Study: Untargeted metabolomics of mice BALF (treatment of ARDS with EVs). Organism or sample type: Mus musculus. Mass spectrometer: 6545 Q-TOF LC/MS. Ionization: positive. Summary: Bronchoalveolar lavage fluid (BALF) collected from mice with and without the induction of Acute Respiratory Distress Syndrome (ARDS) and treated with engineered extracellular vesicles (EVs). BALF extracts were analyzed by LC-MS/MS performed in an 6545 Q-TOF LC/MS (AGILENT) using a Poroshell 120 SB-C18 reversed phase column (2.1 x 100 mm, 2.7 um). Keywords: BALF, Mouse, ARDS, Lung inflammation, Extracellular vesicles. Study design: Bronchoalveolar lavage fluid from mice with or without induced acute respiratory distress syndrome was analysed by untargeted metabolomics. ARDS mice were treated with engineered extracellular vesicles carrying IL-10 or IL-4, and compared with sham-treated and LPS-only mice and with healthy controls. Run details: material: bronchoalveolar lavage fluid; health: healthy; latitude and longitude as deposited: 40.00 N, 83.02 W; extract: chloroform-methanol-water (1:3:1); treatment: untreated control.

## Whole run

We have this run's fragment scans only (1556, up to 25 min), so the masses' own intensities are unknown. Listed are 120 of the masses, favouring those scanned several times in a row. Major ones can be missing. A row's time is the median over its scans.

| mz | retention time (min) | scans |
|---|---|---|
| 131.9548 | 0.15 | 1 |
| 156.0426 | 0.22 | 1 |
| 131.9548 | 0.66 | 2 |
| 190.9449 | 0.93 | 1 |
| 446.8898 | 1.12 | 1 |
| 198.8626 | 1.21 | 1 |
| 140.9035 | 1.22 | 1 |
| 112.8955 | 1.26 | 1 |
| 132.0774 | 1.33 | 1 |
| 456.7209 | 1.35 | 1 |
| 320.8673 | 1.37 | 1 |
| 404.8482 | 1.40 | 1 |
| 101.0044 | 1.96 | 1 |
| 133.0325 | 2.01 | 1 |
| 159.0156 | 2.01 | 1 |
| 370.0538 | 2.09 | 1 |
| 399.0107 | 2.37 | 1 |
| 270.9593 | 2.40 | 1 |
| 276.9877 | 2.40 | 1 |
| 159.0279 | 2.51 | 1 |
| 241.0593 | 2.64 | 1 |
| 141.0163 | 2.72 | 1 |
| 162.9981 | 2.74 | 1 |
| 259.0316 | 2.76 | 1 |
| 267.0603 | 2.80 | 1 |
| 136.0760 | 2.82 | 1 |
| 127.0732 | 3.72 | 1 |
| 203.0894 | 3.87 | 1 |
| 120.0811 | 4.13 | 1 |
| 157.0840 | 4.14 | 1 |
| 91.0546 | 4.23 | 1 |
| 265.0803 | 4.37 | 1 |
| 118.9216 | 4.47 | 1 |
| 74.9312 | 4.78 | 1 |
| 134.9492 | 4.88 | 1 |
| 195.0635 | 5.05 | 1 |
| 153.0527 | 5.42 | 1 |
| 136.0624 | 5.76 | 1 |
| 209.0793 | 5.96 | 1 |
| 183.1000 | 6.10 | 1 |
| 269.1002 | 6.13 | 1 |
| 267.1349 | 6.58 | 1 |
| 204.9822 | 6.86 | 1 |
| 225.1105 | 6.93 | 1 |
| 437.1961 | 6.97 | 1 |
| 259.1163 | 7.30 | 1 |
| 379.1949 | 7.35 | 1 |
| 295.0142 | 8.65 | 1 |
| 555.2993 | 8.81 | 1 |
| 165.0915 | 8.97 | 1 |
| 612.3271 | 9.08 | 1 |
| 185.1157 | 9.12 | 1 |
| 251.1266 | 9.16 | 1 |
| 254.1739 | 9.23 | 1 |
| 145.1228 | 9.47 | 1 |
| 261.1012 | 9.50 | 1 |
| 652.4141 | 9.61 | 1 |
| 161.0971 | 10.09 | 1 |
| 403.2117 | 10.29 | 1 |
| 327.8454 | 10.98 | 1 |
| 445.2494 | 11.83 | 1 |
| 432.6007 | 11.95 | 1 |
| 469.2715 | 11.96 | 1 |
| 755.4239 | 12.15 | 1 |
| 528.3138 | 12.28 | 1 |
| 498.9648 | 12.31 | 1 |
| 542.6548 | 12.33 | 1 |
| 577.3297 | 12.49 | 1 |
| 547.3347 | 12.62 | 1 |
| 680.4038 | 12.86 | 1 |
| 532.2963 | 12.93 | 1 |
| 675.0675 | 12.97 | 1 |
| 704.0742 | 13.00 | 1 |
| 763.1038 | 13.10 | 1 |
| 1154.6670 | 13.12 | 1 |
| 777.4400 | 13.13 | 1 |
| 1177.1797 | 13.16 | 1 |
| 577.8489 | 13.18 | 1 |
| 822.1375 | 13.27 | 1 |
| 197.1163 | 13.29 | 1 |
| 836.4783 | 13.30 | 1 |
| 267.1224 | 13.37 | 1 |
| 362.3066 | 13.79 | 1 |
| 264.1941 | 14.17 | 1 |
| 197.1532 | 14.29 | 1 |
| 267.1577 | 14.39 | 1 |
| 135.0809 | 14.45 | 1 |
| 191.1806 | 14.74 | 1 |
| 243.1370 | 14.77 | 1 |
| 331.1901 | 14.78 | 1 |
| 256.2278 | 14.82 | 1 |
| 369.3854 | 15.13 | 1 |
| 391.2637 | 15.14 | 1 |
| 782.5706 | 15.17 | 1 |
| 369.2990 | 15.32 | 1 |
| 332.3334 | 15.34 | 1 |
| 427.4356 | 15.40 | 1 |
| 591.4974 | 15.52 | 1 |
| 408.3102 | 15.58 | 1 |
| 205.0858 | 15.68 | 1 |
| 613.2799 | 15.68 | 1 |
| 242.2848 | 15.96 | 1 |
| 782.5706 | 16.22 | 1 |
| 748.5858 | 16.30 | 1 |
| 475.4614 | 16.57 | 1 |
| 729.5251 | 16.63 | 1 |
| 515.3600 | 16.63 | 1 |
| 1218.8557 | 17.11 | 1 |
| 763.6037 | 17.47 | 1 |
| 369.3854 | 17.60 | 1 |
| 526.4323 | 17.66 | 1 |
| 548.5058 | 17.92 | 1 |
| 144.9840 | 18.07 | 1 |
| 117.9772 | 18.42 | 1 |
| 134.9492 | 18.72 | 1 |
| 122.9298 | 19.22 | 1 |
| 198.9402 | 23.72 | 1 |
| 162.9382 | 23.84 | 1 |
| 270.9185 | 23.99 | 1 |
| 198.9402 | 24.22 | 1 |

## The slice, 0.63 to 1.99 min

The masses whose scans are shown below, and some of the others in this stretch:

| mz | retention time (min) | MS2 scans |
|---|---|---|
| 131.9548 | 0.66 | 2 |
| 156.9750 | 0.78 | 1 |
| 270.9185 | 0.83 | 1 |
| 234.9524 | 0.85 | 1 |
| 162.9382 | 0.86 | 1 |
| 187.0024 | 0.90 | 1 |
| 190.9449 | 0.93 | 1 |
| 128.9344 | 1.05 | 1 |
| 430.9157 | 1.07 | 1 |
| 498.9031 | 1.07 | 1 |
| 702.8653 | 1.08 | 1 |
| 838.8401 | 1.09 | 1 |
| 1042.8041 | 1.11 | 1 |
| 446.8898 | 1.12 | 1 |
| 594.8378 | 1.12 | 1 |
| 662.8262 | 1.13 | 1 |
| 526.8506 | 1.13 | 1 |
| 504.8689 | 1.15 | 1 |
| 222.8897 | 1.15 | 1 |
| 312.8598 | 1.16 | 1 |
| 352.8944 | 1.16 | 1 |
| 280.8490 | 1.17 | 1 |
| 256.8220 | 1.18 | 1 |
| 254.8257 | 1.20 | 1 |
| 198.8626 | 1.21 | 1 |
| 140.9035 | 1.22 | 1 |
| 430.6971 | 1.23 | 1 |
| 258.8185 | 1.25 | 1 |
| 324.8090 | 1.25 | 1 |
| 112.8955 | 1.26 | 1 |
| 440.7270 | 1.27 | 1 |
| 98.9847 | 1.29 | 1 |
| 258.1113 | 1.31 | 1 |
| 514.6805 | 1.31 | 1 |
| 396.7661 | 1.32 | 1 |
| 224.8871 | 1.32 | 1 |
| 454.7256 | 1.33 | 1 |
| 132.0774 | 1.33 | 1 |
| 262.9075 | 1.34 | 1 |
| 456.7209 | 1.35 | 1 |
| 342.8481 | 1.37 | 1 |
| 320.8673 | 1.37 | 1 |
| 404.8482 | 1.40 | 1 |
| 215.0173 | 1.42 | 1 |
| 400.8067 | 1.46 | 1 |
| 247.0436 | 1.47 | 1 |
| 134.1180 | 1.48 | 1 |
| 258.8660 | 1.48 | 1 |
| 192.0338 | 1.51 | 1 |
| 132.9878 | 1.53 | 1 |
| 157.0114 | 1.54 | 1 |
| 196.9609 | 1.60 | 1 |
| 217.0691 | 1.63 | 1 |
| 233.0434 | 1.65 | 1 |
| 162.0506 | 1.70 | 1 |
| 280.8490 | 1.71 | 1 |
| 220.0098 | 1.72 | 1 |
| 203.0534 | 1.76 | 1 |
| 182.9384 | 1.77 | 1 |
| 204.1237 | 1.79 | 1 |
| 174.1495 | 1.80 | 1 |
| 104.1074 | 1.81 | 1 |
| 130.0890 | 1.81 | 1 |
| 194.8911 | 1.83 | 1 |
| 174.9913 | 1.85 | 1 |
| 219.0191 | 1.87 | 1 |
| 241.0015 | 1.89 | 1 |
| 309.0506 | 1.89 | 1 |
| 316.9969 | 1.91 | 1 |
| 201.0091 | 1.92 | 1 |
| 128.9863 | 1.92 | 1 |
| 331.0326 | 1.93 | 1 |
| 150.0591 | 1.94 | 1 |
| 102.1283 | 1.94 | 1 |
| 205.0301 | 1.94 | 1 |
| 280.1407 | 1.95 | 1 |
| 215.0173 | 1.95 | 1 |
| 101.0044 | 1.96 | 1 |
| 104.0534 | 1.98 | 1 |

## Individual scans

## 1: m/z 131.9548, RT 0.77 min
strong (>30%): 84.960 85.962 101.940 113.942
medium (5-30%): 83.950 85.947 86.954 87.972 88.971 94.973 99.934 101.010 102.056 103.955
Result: Reads as inorganic or metal-containing ion. (p = 0.80)

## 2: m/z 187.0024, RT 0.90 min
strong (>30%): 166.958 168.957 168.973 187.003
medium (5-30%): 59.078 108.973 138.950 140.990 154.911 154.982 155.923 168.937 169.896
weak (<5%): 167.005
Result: Reads as inorganic or metal-containing ion. (p = 0.65)

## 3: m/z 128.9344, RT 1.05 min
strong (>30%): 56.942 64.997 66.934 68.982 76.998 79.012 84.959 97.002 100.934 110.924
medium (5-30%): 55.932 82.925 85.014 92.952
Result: Reads as inorganic or metal-containing ion. (p = 0.65)

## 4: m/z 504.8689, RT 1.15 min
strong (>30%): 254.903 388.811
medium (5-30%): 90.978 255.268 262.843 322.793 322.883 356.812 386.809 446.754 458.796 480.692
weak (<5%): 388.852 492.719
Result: Reads as inorganic or metal-containing ion. (p = 0.65)

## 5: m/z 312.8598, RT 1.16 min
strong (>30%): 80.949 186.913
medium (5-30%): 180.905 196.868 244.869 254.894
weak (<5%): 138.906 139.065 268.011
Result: Reads as inorganic or metal-containing ion. A better scan would help confirm this. (p = 0.75)

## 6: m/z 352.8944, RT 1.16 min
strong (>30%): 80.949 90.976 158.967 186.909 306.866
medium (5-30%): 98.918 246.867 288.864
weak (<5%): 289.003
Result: Reads as inorganic or metal-containing ion. (p = 0.80)

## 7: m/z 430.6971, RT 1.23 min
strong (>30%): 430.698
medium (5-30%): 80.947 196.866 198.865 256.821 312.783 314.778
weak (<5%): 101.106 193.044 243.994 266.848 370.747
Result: Reads as inorganic or metal-containing ion. (p = 0.80)

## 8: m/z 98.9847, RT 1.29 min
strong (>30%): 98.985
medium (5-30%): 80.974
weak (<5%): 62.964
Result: Reads as inorganic or metal-containing ion. A better scan would help confirm this. (p = 0.78)

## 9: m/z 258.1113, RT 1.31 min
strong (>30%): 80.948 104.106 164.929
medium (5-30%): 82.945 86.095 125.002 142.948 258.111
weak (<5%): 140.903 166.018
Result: Composition C8H21NO6P+; not identified further. A better scan would help confirm this. Some main peaks are unassigned, so the spectrum may be mixed.

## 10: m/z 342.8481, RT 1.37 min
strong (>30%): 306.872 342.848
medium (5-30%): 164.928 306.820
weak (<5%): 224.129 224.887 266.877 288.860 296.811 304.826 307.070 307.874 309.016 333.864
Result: Reads as inorganic or metal-containing ion. (p = 0.80)

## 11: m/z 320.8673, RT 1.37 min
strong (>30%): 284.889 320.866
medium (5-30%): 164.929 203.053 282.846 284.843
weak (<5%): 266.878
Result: Reads as inorganic or metal-containing ion. (p = 0.80)

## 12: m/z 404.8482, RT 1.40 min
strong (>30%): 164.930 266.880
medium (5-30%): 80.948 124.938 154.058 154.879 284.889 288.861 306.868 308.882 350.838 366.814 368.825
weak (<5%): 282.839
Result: Reads as inorganic or metal-containing ion. (p = 0.80)

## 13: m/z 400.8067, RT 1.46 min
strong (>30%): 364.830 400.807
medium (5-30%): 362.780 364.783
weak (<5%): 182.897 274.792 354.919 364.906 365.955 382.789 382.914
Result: Reads as inorganic or metal-containing ion. A better scan would help confirm this. (p = 0.74)

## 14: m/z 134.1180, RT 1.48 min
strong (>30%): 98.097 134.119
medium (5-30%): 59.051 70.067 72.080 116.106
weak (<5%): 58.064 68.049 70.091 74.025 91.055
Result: C6H16NO2+; most likely C6H15NO2 as [M+H]+. No structure assigned. A better scan would help confirm this. (p = 0.93).
Peaks:
- 72.080 C4H10N+
- 98.097 C6H12N+
- 134.119 C6H16NO2+ (precursor)

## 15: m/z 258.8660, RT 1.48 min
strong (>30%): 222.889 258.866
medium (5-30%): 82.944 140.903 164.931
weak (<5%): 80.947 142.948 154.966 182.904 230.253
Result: Reads as inorganic or metal-containing ion. (p = 0.80)

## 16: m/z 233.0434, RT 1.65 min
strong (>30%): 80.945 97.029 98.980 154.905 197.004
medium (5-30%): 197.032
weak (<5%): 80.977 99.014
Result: Ion formula probably C5H14O8P+. A better scan would help confirm this. Some main peaks are unassigned, so the spectrum may be mixed.

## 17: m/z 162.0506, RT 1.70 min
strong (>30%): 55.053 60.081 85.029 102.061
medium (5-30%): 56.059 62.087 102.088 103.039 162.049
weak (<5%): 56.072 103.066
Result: Unassigned.

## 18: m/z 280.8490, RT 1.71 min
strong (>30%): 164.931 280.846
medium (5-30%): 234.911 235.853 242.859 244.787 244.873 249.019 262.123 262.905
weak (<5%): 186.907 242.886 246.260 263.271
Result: Reads as inorganic or metal-containing ion. (p = 0.65)

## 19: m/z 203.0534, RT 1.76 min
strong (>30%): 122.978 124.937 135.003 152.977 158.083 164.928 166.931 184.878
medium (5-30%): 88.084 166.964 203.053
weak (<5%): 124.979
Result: Reads as inorganic or metal-containing ion. A better scan would help confirm this. (p = 0.78)

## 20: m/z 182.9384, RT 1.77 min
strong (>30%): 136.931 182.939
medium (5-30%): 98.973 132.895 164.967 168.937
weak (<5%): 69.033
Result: Reads as inorganic or metal-containing ion. (p = 0.80)

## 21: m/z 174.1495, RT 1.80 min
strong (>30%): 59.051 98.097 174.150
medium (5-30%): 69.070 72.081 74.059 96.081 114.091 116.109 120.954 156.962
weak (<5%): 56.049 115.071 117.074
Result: Composition C9H20NO2+; not identified further. (p = 0.98).
Peaks:
- 56.049 C3H6N+
- 69.070 C5H9+
- 72.081 C4H10N+
- 74.059 C3H8NO+
- 96.081 C6H10N+
- 98.097 C6H12N+
- 174.150 C9H20NO2+ (precursor)

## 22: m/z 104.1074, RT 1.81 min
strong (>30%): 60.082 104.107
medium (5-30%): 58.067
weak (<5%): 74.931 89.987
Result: Composition C5H14NO+; not identified further.

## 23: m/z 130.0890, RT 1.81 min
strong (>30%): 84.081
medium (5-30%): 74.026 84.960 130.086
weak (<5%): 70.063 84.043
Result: C6H12NO2+; most likely C6H11NO2 as [M+H]+. No structure assigned. (p = 0.85).
Peaks:
- 84.081 C5H10N+
- 130.086 C6H12NO2+ (precursor)

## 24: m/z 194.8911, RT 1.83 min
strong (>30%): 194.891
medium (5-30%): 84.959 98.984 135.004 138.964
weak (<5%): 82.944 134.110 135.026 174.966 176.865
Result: Reads as inorganic or metal-containing ion. (p = 0.65)

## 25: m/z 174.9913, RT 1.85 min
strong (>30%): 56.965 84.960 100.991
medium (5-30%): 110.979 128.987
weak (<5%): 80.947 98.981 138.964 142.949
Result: Reads as calcium adduct ion (CaC4H7O5+). (p = 0.93)

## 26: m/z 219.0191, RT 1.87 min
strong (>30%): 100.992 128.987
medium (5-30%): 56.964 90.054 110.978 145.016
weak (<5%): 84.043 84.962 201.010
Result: Reads as calcium adduct ion (CaC6H11O6+). (p = 0.86)

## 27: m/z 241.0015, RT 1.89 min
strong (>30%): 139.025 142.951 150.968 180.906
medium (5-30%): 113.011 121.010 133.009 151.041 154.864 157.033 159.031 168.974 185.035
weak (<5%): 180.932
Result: Reads as inorganic or metal-containing ion. A better scan would help confirm this. (p = 0.78)

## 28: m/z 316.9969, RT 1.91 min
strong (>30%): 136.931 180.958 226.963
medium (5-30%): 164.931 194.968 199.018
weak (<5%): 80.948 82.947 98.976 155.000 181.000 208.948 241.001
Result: Reads as inorganic or metal-containing ion. (p = 0.80)

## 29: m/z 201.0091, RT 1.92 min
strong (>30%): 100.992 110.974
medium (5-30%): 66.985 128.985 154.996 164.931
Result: Reads as inorganic or metal-containing ion. (p = 0.80)

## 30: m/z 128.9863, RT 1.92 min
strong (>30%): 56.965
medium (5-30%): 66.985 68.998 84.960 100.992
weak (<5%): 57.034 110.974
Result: Reads as inorganic or metal-containing ion. (p = 0.80)

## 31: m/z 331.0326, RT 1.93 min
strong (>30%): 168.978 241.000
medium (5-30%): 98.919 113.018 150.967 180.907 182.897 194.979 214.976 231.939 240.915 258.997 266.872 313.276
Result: Reads as inorganic or metal-containing ion. (p = 0.65)

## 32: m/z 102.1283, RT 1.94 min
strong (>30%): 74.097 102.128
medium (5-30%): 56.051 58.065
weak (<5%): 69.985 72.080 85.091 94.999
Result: [M+H]+ of C6H15N, probably Triethylamine, CCN(CC)CC. (p = 0.76). Class: Organonitrogen compounds.
Candidates for C6H15N [M+H]+, with the chance of each:
- 0.76 Triethylamine, CCN(CC)CC
- 0.24 other
Peaks:
- 58.065 C3H8N+
- 72.080 C4H10N+
- 74.097 C4H12N+
- 102.128 C6H16N+ (precursor)

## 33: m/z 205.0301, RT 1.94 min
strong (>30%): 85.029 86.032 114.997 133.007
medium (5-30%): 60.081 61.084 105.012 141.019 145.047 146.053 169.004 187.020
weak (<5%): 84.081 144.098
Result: Mass differences fit H2O to 187.020.

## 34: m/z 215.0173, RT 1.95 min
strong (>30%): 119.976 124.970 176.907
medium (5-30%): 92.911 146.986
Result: Reads as inorganic or metal-containing ion. (p = 0.65)

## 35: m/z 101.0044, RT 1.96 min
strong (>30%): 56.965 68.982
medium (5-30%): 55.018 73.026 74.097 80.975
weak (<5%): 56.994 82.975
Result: Reads as inorganic or metal-containing ion. (p = 0.80)

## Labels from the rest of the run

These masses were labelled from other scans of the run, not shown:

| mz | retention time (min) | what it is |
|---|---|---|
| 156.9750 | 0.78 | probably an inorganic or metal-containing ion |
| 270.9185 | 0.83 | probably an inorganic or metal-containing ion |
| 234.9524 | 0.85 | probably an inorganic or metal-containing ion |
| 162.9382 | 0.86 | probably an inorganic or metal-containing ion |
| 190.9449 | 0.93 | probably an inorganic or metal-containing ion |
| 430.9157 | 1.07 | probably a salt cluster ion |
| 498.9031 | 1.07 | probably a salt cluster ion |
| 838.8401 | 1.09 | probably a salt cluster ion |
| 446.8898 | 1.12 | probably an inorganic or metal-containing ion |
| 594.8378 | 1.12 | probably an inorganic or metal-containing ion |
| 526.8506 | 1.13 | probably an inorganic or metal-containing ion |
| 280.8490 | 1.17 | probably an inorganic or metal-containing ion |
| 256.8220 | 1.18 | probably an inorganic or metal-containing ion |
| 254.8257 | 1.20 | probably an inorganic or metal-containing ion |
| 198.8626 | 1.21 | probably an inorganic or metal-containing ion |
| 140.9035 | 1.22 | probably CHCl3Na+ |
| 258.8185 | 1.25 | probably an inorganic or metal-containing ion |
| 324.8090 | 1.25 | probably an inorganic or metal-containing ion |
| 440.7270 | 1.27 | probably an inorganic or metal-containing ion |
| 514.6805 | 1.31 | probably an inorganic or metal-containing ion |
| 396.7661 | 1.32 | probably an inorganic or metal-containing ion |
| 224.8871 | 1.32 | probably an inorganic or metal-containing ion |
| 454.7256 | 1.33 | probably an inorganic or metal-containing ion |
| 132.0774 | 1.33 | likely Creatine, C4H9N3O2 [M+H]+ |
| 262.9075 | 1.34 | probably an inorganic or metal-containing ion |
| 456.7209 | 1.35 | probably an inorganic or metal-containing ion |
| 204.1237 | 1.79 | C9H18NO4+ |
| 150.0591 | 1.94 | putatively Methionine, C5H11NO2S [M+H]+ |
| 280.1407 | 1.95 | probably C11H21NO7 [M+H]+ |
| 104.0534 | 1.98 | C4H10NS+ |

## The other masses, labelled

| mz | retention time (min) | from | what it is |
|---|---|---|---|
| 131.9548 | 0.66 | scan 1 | probably an inorganic or metal-containing ion |
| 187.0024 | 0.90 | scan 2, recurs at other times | probably an inorganic or metal-containing ion (perhaps background, or a peak's tail) |
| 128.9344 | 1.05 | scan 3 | probably an inorganic or metal-containing ion |
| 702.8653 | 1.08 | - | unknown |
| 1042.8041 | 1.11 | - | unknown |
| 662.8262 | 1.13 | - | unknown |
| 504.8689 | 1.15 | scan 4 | probably an inorganic or metal-containing ion |
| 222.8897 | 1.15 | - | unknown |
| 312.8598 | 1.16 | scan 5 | probably an inorganic or metal-containing ion |
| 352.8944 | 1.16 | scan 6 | probably an inorganic or metal-containing ion |
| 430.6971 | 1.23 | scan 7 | probably an inorganic or metal-containing ion |
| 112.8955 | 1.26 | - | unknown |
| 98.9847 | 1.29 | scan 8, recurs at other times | probably an inorganic or metal-containing ion (perhaps background, or a peak's tail) |
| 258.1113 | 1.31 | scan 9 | probably C8H21NO6P+ (the spectrum may be mixed) |
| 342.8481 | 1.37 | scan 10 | probably an inorganic or metal-containing ion |
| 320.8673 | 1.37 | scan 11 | probably an inorganic or metal-containing ion |
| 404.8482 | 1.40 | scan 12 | probably an inorganic or metal-containing ion |
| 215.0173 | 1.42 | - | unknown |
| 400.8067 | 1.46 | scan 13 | probably an inorganic or metal-containing ion |
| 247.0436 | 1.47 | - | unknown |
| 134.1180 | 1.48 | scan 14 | probably C6H15NO2 [M+H]+ |
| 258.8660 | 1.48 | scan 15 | probably an inorganic or metal-containing ion |
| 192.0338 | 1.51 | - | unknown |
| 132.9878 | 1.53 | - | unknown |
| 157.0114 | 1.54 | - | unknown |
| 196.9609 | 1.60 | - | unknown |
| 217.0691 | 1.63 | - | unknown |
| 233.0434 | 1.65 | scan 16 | tentatively C5H14O8P+ (the spectrum may be mixed) |
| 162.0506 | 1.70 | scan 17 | unknown |
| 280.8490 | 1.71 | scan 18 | probably an inorganic or metal-containing ion |
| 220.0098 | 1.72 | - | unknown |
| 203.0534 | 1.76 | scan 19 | probably an inorganic or metal-containing ion |
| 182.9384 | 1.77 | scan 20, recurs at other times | probably an inorganic or metal-containing ion (perhaps background, or a peak's tail) |
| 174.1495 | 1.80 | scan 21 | C9H20NO2+ |
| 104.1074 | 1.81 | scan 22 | probably C5H14NO+ |
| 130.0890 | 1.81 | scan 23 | probably C6H11NO2 [M+H]+ |
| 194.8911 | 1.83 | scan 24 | probably an inorganic or metal-containing ion |
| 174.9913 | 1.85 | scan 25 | probably a calcium adduct ion |
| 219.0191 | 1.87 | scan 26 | probably a calcium adduct ion |
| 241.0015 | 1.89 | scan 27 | probably an inorganic or metal-containing ion |
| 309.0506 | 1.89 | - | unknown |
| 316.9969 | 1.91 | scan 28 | probably an inorganic or metal-containing ion |
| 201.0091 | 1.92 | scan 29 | probably an inorganic or metal-containing ion |
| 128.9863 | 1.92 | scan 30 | probably an inorganic or metal-containing ion |
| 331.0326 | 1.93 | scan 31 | probably an inorganic or metal-containing ion |
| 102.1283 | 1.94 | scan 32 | likely Triethylamine, C6H15N [M+H]+, usually a lab contaminant |
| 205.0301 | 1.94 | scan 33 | unknown |
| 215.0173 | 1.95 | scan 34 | probably an inorganic or metal-containing ion |
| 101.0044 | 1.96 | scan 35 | probably an inorganic or metal-containing ion |